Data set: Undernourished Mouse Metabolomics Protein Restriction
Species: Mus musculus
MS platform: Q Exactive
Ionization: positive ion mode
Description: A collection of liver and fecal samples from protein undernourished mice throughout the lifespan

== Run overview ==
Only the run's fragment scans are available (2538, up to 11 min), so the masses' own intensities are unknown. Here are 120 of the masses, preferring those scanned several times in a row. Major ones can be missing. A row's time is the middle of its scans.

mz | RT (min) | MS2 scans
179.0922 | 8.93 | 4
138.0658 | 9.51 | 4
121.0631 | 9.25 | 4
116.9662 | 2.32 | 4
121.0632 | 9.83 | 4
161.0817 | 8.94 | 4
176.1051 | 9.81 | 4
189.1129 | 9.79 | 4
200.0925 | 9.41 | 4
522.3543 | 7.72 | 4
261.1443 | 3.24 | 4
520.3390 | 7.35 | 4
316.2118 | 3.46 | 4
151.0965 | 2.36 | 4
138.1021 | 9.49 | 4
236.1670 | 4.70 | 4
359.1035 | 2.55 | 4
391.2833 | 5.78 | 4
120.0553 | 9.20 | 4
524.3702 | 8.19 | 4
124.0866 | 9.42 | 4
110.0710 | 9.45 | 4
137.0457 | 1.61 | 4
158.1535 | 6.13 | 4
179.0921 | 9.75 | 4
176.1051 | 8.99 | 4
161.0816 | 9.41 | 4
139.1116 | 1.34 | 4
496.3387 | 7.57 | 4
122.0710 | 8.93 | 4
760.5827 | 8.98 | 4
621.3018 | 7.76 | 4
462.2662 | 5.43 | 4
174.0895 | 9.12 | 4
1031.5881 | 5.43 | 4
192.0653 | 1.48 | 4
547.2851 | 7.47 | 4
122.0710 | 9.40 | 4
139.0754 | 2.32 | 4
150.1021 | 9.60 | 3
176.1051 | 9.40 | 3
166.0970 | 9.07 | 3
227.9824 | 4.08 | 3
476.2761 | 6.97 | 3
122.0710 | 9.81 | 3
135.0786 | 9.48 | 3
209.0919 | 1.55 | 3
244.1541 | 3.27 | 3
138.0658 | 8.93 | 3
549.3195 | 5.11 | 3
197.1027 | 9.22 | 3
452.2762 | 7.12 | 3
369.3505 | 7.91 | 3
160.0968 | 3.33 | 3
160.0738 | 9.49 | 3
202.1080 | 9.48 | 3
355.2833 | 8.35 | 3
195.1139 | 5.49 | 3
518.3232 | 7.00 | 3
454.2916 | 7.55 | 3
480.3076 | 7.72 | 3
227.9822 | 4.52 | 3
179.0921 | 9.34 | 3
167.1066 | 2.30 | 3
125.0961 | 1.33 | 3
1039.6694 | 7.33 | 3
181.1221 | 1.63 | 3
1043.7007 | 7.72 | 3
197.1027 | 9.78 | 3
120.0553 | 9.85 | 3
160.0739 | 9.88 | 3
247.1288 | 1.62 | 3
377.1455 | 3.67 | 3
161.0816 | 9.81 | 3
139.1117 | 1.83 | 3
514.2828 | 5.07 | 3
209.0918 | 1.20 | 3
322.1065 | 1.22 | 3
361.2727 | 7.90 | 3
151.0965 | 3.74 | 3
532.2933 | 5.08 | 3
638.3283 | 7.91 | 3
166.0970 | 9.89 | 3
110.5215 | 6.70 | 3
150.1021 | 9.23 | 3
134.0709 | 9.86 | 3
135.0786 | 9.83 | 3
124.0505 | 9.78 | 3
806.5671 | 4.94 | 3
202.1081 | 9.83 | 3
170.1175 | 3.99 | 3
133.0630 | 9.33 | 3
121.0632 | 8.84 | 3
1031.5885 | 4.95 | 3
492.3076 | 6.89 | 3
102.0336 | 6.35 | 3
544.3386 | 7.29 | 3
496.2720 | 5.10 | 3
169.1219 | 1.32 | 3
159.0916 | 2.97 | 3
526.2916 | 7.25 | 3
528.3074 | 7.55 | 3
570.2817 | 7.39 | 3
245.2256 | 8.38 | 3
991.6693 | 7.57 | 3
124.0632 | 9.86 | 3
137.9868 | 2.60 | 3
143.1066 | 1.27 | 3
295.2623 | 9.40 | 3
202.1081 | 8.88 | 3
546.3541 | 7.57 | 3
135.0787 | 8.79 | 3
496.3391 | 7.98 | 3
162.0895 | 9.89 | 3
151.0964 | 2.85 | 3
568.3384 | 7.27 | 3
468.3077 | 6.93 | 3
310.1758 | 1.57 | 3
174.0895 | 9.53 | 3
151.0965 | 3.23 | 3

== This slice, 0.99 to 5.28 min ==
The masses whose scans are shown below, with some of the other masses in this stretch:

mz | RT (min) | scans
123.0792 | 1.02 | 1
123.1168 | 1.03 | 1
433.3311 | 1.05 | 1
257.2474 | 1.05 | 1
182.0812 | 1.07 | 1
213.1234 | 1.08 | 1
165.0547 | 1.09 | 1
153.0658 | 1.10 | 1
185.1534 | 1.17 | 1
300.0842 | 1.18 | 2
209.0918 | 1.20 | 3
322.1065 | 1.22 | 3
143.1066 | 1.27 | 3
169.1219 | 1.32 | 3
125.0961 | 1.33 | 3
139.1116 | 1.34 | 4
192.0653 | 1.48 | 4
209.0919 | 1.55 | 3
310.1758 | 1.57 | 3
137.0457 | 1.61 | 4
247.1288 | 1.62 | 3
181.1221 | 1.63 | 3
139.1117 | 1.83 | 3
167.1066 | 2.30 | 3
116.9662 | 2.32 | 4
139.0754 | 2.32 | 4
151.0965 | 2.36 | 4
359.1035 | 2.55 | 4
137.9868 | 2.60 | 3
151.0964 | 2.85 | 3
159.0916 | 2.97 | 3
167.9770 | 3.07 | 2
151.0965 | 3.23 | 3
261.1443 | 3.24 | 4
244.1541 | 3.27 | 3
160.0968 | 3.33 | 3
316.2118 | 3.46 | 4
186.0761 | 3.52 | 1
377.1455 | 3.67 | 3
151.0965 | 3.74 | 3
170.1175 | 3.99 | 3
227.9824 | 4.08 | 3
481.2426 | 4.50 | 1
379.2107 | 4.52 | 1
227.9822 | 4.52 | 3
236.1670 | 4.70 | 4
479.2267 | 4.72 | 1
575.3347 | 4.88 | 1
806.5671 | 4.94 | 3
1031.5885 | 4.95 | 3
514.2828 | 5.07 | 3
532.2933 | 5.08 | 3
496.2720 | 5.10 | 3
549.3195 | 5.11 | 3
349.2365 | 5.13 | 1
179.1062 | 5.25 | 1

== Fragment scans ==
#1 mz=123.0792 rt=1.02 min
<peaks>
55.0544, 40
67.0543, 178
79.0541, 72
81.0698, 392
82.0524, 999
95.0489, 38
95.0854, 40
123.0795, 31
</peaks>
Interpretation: Neutral losses: C2H2O to 81.0698. Fragments with one fitting formula: 81.0698 C6H9+, 79.0541 C6H7+, 67.0543 C5H7+.

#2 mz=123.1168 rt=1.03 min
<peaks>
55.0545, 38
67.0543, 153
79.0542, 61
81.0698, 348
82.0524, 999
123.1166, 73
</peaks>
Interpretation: Composition C9H15+; not identified further. Some main peaks are unassigned, so the spectrum may be mixed.

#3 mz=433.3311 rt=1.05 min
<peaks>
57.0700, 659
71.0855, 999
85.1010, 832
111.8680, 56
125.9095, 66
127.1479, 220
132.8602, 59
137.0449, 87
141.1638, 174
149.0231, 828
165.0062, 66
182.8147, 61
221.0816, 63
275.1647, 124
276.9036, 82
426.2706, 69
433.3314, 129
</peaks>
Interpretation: Likely formula C27H44O4 ([M+H]+, ion C27H45O4+). Class: Benzene and substituted derivatives.
Possible structures for C27H44O4 [M+H]+ (probability):
  14% CC(C)CCCCCCCOC(=O)c1ccccc1C(=O)OCCCCCCC(C)C
  9% 2-O-decyl 1-O-nonyl benzene-1,2-dicarboxylate, CCCCCCCCCCOC(=O)c1ccccc1C(=O)OCCCCCCCCC
  77% none of these
Annotated peaks:
  433.3314: C27H45O4+ (precursor)
  149.0231: C8H5O3+
  141.1638: C10H21+
  127.1479: C9H19+
  85.1010: C6H13+
  71.0855: C5H11+
  57.0700: C4H9+

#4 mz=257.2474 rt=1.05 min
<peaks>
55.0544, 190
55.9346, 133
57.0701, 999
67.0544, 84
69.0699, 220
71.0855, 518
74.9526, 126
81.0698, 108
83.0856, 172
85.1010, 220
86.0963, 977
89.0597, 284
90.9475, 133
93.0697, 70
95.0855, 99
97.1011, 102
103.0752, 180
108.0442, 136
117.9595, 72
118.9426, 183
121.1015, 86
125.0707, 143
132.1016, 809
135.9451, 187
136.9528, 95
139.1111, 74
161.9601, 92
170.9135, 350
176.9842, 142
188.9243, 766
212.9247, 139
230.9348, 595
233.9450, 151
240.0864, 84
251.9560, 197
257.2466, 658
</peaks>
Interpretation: Fragments with one fitting formula: 103.0752 C5H11O2+, 97.1011 C7H13+, 89.0597 C4H9O2+, 85.1010 C6H13+, 83.0856 C6H11+, 71.0855 C5H11+, 69.0699 C5H9+, 57.0701 C4H9+, 55.0544 C4H7+.

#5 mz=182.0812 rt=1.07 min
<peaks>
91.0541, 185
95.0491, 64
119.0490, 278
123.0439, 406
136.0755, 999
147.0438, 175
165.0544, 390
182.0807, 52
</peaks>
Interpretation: Level 2: Tyrosine | C9H11NO3 | [M+H]+ | NC(Cc1ccc(O)cc1)C(=O)O Stereochemistry is not determined.
Annotated peaks:
  182.0807: C9H12NO3+ (precursor)
  165.0544: C9H9O3+
  147.0438: C9H7O2+
  136.0755: C8H10NO+
  123.0439: C7H7O2+
  119.0490: C8H7O+
  95.0491: C6H7O+
  91.0541: C7H7+

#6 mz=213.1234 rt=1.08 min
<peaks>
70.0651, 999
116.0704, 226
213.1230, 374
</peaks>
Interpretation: Tentatively Pro-Pro, O=C(O)C1CCCN1C(=O)C1CCCN1 or a related isomer (C10H16N2O3, [M+H]+).
Annotated peaks:
  213.1230: C10H17N2O3+ (precursor)
  116.0704: C5H10NO2+
  70.0651: C4H8N+

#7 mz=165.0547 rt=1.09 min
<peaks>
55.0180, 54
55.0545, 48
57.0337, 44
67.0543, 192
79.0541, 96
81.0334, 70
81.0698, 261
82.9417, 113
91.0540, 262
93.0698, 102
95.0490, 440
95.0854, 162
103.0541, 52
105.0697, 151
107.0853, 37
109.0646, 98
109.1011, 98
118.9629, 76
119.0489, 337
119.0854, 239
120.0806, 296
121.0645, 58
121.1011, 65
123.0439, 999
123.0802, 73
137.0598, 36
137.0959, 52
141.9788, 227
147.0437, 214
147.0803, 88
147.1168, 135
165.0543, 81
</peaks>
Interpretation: Comes out with scan 5, and the two masses fit one molecule, C9H11NO3, as [M+H]+ there and [M+H-NH3]+ here. Without that clue: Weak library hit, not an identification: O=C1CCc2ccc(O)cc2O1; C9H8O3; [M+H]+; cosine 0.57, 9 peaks. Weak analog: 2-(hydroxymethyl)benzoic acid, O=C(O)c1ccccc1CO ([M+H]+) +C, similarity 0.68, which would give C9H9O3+. Candidate ion formulas, none certain: C9H9O3+ 0.84. Under C9H9O3+: assigned product ions: 147.0437 C9H7O2+, 123.0439 C7H7O2+, 121.0645 C8H9O+, 119.0489 C8H7O+, 109.0646 C7H9O+, 103.0541 C8H7+, 95.0490 C6H7O+, 93.0698 C7H9+, 91.0540 C7H7+, 81.0698 C6H9+, 81.0334 C5H5O+, 79.0541 C6H7+, 67.0543 C5H7+, 57.0337 C3H5O+, 55.0180 C3H3O+. Neutral losses: H2O to 147.0437, C2H2O to 123.0439, CH2O2 to 119.0489, C2H2O3 to 91.0540.

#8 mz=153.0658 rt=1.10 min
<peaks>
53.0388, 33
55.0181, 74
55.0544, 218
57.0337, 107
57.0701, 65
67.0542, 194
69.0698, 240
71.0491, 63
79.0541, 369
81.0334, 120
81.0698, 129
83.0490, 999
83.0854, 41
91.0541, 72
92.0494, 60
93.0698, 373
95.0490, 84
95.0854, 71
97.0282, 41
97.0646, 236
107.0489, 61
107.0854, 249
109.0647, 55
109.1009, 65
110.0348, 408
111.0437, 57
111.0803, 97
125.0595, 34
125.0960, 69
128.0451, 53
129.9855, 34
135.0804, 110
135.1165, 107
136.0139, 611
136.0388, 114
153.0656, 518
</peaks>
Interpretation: Likely formula C7H8N2O2 ([M+H]+, ion C7H9N2O2+).
Annotated peaks:
  153.0656: C7H9N2O2+ (precursor)
  136.0388: C7H6NO2+
  111.0437: C6H7O2+
  97.0646: C6H9O+
  97.0282: C5H5O2+
  95.0490: C6H7O+
  92.0494: C6H6N+
  83.0490: C5H7O+
  81.0698: C6H9+
  81.0334: C5H5O+
  79.0541: C6H7+
  71.0491: C4H7O+
  69.0698: C5H9+
  67.0542: C5H7+
  57.0701: C4H9+
  57.0337: C3H5O+
  55.0544: C4H7+
  55.0181: C3H3O+

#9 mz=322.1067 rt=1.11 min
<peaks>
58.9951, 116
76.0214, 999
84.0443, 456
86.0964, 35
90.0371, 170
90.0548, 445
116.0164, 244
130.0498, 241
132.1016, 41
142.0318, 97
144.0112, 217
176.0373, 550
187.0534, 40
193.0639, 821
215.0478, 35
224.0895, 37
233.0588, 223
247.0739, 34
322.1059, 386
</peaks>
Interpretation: Tentatively COC(=O)CNC(=O)C(CS)NC(=O)CCC(N)C(=O)O or a related isomer (C11H19N3O6S, [M+H]+). Class: Carboxylic acids and derivatives.
Annotated peaks:
  322.1059: C11H20N3O6S+ (precursor)
  233.0588: C8H13N2O4S+
  193.0639: C6H13N2O3S+
  176.0373: C6H10NO3S+
  144.0112: C5H6NO2S+
  142.0318: C6H8NOS+
  132.1016: C6H14NO2+
  130.0498: C5H8NO3+
  116.0164: C4H6NOS+
  90.0548: C3H8NO2+
  90.0371: C3H8NS+
  84.0443: C4H6NO+
  76.0214: C2H6NS+
  58.9951: C2H3S+

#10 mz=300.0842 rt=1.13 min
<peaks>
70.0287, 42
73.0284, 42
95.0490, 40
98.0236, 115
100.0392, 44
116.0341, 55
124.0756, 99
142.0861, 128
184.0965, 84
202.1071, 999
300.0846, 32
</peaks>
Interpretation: [M+H]+ of C9H18NO8P, probably Phosphopantothenic acid, CC(C)(COP(=O)(O)O)C(O)C(=O)NCCC(=O)O. Class: Carboxylic acids and derivatives.
Possible structures for C9H18NO8P [M+H]+ (probability):
  82% Phosphopantothenic acid, CC(C)(COP(=O)(O)O)C(O)C(=O)NCCC(=O)O
  18% none of these
Annotated peaks:
  300.0846: C9H19NO8P+ (precursor)
  202.1071: C9H16NO4+ (*CC(C)(C)C(O)C(=O)NCCC(=O)O)
  142.0861: C7H12NO2+
  124.0756: C7H10NO+
  116.0341: C4H6NO3+ (*C(=O)NCCC(=O)O)
  100.0392: C4H6NO2+
  98.0236: C4H4NO2+
  95.0490: C6H7O+
  73.0284: C3H5O2+
  70.0287: C3H4NO+

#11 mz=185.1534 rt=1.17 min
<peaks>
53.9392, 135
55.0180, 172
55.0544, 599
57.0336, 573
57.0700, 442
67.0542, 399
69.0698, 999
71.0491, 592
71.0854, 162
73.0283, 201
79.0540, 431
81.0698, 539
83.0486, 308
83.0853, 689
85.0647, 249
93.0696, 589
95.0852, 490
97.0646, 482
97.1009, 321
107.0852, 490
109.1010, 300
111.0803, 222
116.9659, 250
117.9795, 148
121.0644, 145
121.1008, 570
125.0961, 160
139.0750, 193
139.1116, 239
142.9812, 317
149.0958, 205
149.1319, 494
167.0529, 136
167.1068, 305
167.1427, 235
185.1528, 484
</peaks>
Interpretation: Composition C11H21O2+; not identified further.
Annotated peaks:
  185.1528: C11H21O2+ (precursor)
  167.1427: C11H19O+
  149.1319: C11H17+
  139.1116: C9H15O+
  125.0961: C8H13O+
  121.1008: C9H13+
  111.0803: C7H11O+
  109.1010: C8H13+
  107.0852: C8H11+
  97.1009: C7H13+
  97.0646: C6H9O+
  95.0852: C7H11+
  93.0696: C7H9+
  85.0647: C5H9O+
  83.0853: C6H11+
  83.0486: C5H7O+
  81.0698: C6H9+
  79.0540: C6H7+
  73.0283: C3H5O2+
  71.0854: C5H11+
  71.0491: C4H7O+
  69.0698: C5H9+
  67.0542: C5H7+
  57.0700: C4H9+
  57.0336: C3H5O+
  55.0544: C4H7+
  55.0180: C3H3O+

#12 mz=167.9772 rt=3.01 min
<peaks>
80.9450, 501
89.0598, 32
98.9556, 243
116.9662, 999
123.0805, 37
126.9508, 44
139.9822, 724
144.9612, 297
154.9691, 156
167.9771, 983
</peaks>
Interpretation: Likely inorganic or metal-containing ion.

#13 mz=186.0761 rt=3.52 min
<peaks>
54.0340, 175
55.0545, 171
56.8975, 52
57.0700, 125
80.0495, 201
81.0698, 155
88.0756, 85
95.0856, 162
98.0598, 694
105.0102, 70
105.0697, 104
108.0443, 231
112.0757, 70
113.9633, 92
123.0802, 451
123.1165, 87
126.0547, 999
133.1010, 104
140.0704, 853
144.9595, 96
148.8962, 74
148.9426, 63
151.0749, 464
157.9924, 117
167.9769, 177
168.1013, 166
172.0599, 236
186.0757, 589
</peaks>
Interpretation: Composition C8H12NO4+; not identified further.
Possible structures for C8H11NO4 [M+H]+ (probability):
  18% 4-cyano-2-methoxycarbonyl-2-methylbutanoic acid, COC(=O)C(C)(CCC#N)C(=O)O
  4% COC(=O)C1=NC(C(=O)O)CCC1 (in silico)
  78% none of these
Annotated peaks:
  186.0757: C8H12NO4+ (precursor)
  172.0599: C7H10NO4+
  140.0704: C7H10NO2+
  126.0547: C6H8NO2+
  112.0757: C6H10NO+
  108.0443: C6H6NO+
  98.0598: C5H8NO+
  95.0856: C7H11+
  88.0756: C4H10NO+
  81.0698: C6H9+
  80.0495: C5H6N+
  57.0700: C4H9+
  55.0545: C4H7+
  54.0340: C3H4N+

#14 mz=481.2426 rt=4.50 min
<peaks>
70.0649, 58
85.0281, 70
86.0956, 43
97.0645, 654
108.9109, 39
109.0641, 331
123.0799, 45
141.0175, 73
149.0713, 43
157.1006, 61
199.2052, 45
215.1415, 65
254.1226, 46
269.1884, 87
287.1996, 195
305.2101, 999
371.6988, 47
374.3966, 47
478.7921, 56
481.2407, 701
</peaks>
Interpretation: Likely formula C25H36O9 ([M+H]+, ion C25H37O9+). Class: Steroids and steroid derivatives.
Possible structures for C25H36O9 [M+H]+ (probability):
  5% CC12CCC(=O)C=C1CCC1C2CCC2(C)C1CC(O)C2OC1OC(C(=O)O)C(O)C(O)C1O (in silico)
  5% CC12CCC(=O)C=C1CCC1C2CCC2(C)C(O)C(OC3OC(C(=O)O)C(O)C(O)C3O)CC12 (in silico)
  90% none of these
Annotated peaks:
  481.2407: C25H37O9+ (precursor)
  305.2101: C19H29O3+
  287.1996: C19H27O2+
  269.1884: C19H25O+
  215.1415: C15H19O+
  199.2052: C13H27O+
  157.1006: C12H13+
  141.0175: C6H5O4+
  123.0799: C8H11O+
  109.0641: C7H9O+
  97.0645: C6H9O+
  85.0281: C4H5O2+

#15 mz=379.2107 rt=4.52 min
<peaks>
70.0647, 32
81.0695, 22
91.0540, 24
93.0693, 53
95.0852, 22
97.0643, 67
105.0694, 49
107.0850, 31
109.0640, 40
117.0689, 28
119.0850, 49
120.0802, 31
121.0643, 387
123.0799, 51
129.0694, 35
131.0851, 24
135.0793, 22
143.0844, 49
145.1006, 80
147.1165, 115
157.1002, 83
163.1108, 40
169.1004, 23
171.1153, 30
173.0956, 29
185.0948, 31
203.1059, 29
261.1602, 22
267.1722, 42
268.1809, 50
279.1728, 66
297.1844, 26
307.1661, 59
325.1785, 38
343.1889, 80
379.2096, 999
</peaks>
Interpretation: Likely formula C21H30O6 ([M+H]+, ion C21H31O6+). Class: Steroids and steroid derivatives.
Possible structures for C21H30O6 [M+H]+ (probability):
  14% CC12CCC(=O)C=C1CCC1C2C(O)CC2(C)C1CCC2(O)C(=O)C(O)O
  8% 18-hydroxycortisol, CC12CCC(=O)C=C1CCC1C2C(O)CC2(CO)C1CCC2(O)C(=O)CO
  5% CC12CCC(=O)C=C1CC(O)C1C2C(O)CC2(C)C1CCC2(O)C(=O)CO
  5% CC12CCC(=O)C=C1CCC1C2C(O)CC23COC(O)(CO)C2(O)CCC13
  4% CC12CCC(=O)C=C1CCC1C2C(O)CC2(C)C(O)(C(=O)CO)CCC12O
  64% none of these
Annotated peaks:
  379.2096: C21H31O6+ (precursor)
  343.1889: C21H27O4+
  325.1785: C21H25O3+
  297.1844: C20H25O2+
  279.1728: C20H23O+
  268.1809: C19H24O+•
  267.1722: C19H23O+
  203.1059: C13H15O2+
  185.0948: C13H13O+
  173.0956: C12H13O+
  171.1153: C13H15+
  169.1004: C13H13+
  163.1108: C11H15O+
  157.1002: C12H13+
  147.1165: C11H15+
  145.1006: C11H13+
  143.0844: C11H11+
  135.0793: C9H11O+
  131.0851: C10H11+
  129.0694: C10H9+
  123.0799: C8H11O+
  121.0643: C8H9O+
  119.0850: C9H11+
  117.0689: C9H9+
  109.0640: C7H9O+
  107.0850: C8H11+
  105.0694: C8H9+
  97.0643: C6H9O+
  95.0852: C7H11+
  93.0693: C7H9+
  91.0540: C7H7+
  81.0695: C6H9+

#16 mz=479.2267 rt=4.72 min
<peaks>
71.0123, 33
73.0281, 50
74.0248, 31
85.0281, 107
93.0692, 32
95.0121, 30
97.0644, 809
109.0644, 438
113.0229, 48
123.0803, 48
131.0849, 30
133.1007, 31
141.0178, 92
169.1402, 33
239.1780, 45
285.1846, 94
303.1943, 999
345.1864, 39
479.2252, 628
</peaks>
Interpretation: Likely formula C25H34O9 ([M+H]+, ion C25H35O9+). Class: Steroids and steroid derivatives.
Possible structures for C25H34O9 [M+H]+ (probability):
  7% 4-Hadg, CC12CCC3C(CCC4=C(OC5OC(C(=O)O)C(O)C(O)C5O)C(=O)CCC43C)C1CCC2=O
  3% CC12CCC(=O)C=C1CCC1C2CCC2(C)C(OC3OC(C(=O)O)C(O)C(O)C3O)C(=O)CC12 (in silico)
  90% none of these
Annotated peaks:
  479.2252: C25H35O9+ (precursor)
  303.1943: C19H27O3+
  285.1846: C19H25O2+
  239.1780: C18H23+
  141.0178: C6H5O4+
  123.0803: C8H11O+
  113.0229: C5H5O3+
  109.0644: C7H9O+
  97.0644: C6H9O+
  85.0281: C4H5O2+
  73.0281: C3H5O2+

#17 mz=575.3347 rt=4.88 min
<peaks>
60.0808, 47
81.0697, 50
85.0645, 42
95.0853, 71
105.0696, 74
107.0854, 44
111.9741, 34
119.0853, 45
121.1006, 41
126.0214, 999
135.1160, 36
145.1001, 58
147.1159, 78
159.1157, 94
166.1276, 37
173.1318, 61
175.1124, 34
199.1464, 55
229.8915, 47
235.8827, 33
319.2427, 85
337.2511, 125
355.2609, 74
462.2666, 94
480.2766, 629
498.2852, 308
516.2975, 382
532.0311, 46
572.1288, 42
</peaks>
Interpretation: Likely formula C28H47NO8S ([M+NH4]+, ion C28H51N2O8S+). Class: Steroids and steroid derivatives.
Annotated peaks:
  516.2975: C26H46NO7S+
  498.2852: C26H44NO6S+
  480.2766: C26H42NO5S+
  462.2666: C26H40NO4S+
  337.2511: C16H37N2O3S+
  199.1464: C15H19+
  173.1318: C13H17+
  159.1157: C12H15+
  147.1159: C11H15+
  145.1001: C11H13+
  126.0214: C2H8NO3S+
  121.1006: C9H13+
  119.0853: C9H11+
  107.0854: C8H11+
  105.0696: C8H9+
  95.0853: C7H11+
  85.0645: C5H9O+
  81.0697: C6H9+
  60.0808: C3H10N+

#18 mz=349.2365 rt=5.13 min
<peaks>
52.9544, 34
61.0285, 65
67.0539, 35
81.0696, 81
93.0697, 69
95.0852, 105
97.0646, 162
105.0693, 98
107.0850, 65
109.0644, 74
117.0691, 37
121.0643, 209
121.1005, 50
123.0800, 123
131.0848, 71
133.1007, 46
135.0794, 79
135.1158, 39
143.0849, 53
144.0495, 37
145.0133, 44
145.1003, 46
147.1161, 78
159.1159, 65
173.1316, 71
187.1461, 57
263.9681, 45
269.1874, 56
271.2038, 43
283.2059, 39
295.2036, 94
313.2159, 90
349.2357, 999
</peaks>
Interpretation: Likely formula C21H32O4 ([M+H]+, ion C21H33O4+). Class: Steroids and steroid derivatives.
Possible structures for C21H32O4 [M+H]+ (probability):
  52% 20beta-dihydrocorticosterone, CC12CCC(=O)C=C1CCC1C2C(O)CC2(C)C(C(O)CO)CCC12
  5% CC12CCC3C(CCC4=CC(=O)CC(O)C43C)C1CCC2C(O)CO
  43% none of these
Annotated peaks:
  349.2357: C21H33O4+ (precursor)
  313.2159: C21H29O2+
  295.2036: C21H27O+
  271.2038: C19H27O+
  173.1316: C13H17+
  159.1159: C12H15+
  147.1161: C11H15+
  145.1003: C11H13+
  143.0849: C11H11+
  135.1158: C10H15+
  135.0794: C9H11O+
  133.1007: C10H13+
  131.0848: C10H11+
  123.0800: C8H11O+
  121.1005: C9H13+
  121.0643: C8H9O+
  117.0691: C9H9+
  109.0644: C7H9O+
  107.0850: C8H11+
  105.0693: C8H9+
  97.0646: C6H9O+
  95.0852: C7H11+
  93.0697: C7H9+
  81.0696: C6H9+
  67.0539: C5H7+
  61.0285: C2H5O2+

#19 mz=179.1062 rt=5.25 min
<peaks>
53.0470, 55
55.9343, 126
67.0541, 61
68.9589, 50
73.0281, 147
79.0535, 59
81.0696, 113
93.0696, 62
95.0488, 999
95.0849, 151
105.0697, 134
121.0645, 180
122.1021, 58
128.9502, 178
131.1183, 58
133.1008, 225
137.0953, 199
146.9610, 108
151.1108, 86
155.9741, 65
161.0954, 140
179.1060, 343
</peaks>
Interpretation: Composition C11H15O2+; not identified further.
Annotated peaks:
  179.1060: C11H15O2+ (precursor)
  161.0954: C11H13O+
  151.1108: C10H15O+
  137.0953: C9H13O+
  133.1008: C10H13+
  121.0645: C8H9O+
  105.0697: C8H9+
  95.0849: C7H11+
  95.0488: C6H7O+
  93.0696: C7H9+
  81.0696: C6H9+
  79.0535: C6H7+
  73.0281: C3H5O2+
  67.0541: C5H7+

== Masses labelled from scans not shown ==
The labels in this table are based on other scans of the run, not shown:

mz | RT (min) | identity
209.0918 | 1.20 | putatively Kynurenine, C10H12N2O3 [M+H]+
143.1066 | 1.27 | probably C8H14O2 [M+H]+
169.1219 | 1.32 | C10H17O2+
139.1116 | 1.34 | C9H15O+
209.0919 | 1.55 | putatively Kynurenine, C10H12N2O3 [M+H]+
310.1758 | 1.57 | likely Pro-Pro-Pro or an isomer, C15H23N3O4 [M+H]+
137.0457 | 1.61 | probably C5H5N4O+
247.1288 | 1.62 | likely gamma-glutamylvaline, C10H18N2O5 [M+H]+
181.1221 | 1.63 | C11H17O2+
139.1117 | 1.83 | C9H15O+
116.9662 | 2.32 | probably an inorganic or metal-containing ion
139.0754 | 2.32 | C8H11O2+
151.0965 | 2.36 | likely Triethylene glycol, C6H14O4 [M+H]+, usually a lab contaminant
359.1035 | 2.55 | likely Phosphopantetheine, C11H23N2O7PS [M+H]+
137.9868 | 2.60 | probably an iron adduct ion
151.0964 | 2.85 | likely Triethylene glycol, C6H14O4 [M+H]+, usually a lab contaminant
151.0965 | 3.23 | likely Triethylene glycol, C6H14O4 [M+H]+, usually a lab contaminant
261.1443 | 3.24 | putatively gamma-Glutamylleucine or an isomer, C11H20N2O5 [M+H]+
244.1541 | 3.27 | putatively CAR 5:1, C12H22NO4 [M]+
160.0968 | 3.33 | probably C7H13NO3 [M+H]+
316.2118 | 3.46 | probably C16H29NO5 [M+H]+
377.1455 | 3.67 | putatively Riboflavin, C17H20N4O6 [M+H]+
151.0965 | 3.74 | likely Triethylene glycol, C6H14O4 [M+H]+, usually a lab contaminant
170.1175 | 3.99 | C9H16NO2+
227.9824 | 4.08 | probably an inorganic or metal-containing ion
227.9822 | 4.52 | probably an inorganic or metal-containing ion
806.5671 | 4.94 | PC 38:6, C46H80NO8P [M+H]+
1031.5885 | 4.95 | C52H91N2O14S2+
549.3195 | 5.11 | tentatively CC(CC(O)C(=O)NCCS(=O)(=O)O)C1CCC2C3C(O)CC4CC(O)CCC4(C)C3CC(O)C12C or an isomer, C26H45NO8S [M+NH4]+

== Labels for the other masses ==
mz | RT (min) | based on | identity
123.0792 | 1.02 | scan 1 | unassigned
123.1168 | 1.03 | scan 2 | probably C9H15+ (the spectrum may be mixed)
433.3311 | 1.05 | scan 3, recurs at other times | probably C27H44O4 [M+H]+ (perhaps background, or a peak's tail)
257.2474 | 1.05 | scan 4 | unassigned
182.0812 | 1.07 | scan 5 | putatively Tyrosine, C9H11NO3 [M+H]+
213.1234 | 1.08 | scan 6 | tentatively Pro-Pro or an isomer, C10H16N2O3 [M+H]+
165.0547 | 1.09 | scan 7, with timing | probably [M+H-NH3]+ of the molecule that gives 182.0812 (putatively Tyrosine)
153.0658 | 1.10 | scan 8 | probably C7H8N2O2 [M+H]+
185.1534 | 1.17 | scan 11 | C11H21O2+
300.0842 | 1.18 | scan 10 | likely Phosphopantothenic acid, C9H18NO8P [M+H]+
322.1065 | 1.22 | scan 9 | tentatively COC(=O)CNC(=O)C(CS)NC(=O)CCC(N)C(=O)O or an isomer, C11H19N3O6S [M+H]+
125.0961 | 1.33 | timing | probably [M+H-H2O]+ of the molecule that gives 143.1066 (C8H14O2)
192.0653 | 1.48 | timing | probably [M+H-NH3]+ of the molecule that gives 209.0919 (putatively Kynurenine)
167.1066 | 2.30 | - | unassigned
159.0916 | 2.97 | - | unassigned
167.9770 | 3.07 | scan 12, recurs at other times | probably an inorganic or metal-containing ion (perhaps background, or a peak's tail)
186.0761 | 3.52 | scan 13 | C8H12NO4+
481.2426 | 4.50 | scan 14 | probably C25H36O9 [M+H]+
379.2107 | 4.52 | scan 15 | probably C21H30O6 [M+H]+
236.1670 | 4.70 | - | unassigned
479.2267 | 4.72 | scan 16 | probably C25H34O9 [M+H]+
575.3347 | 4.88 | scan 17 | probably C28H47NO8S [M+NH4]+
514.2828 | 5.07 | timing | probably [M+H-H2O]+ of the molecule that gives 549.3195 (C26H45NO8S)
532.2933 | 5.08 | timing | probably [M+H]+ of the molecule that gives 549.3195 (C26H45NO8S)
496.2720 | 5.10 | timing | probably [M+H-2H2O]+ of the molecule that gives 549.3195 (C26H45NO8S)
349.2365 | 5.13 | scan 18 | probably C21H32O4 [M+H]+
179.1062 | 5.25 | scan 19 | C11H15O2+

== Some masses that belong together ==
- At 1.07 min, 2 masses probably come from one molecule, putatively Tyrosine (C9H11NO3): 182.0812 [M+H]+ and 165.0547 [M+H-NH3]+.
- At 1.27 min, 2 masses probably come from one molecule, C8H14O2: 143.1066 [M+H]+ and 125.0961 [M+H-H2O]+.
- At 1.55 min, 2 masses probably come from one molecule, putatively Kynurenine (C10H12N2O3): 209.0919 [M+H]+ and 192.0653 [M+H-NH3]+.
- At 5.11 min, 4 masses probably come from one molecule, tentatively CC(CC(O)C(=O)NCCS(=O)(=O)O)C1CCC2C3C(O)CC4CC(O)CCC4(C)C3CC(O)C12C or an isomer (C26H45NO8S): 549.3195 [M+NH4]+, 532.2933 [M+H]+, 514.2828 [M+H-H2O]+ and 496.2720 [M+H-2H2O]+.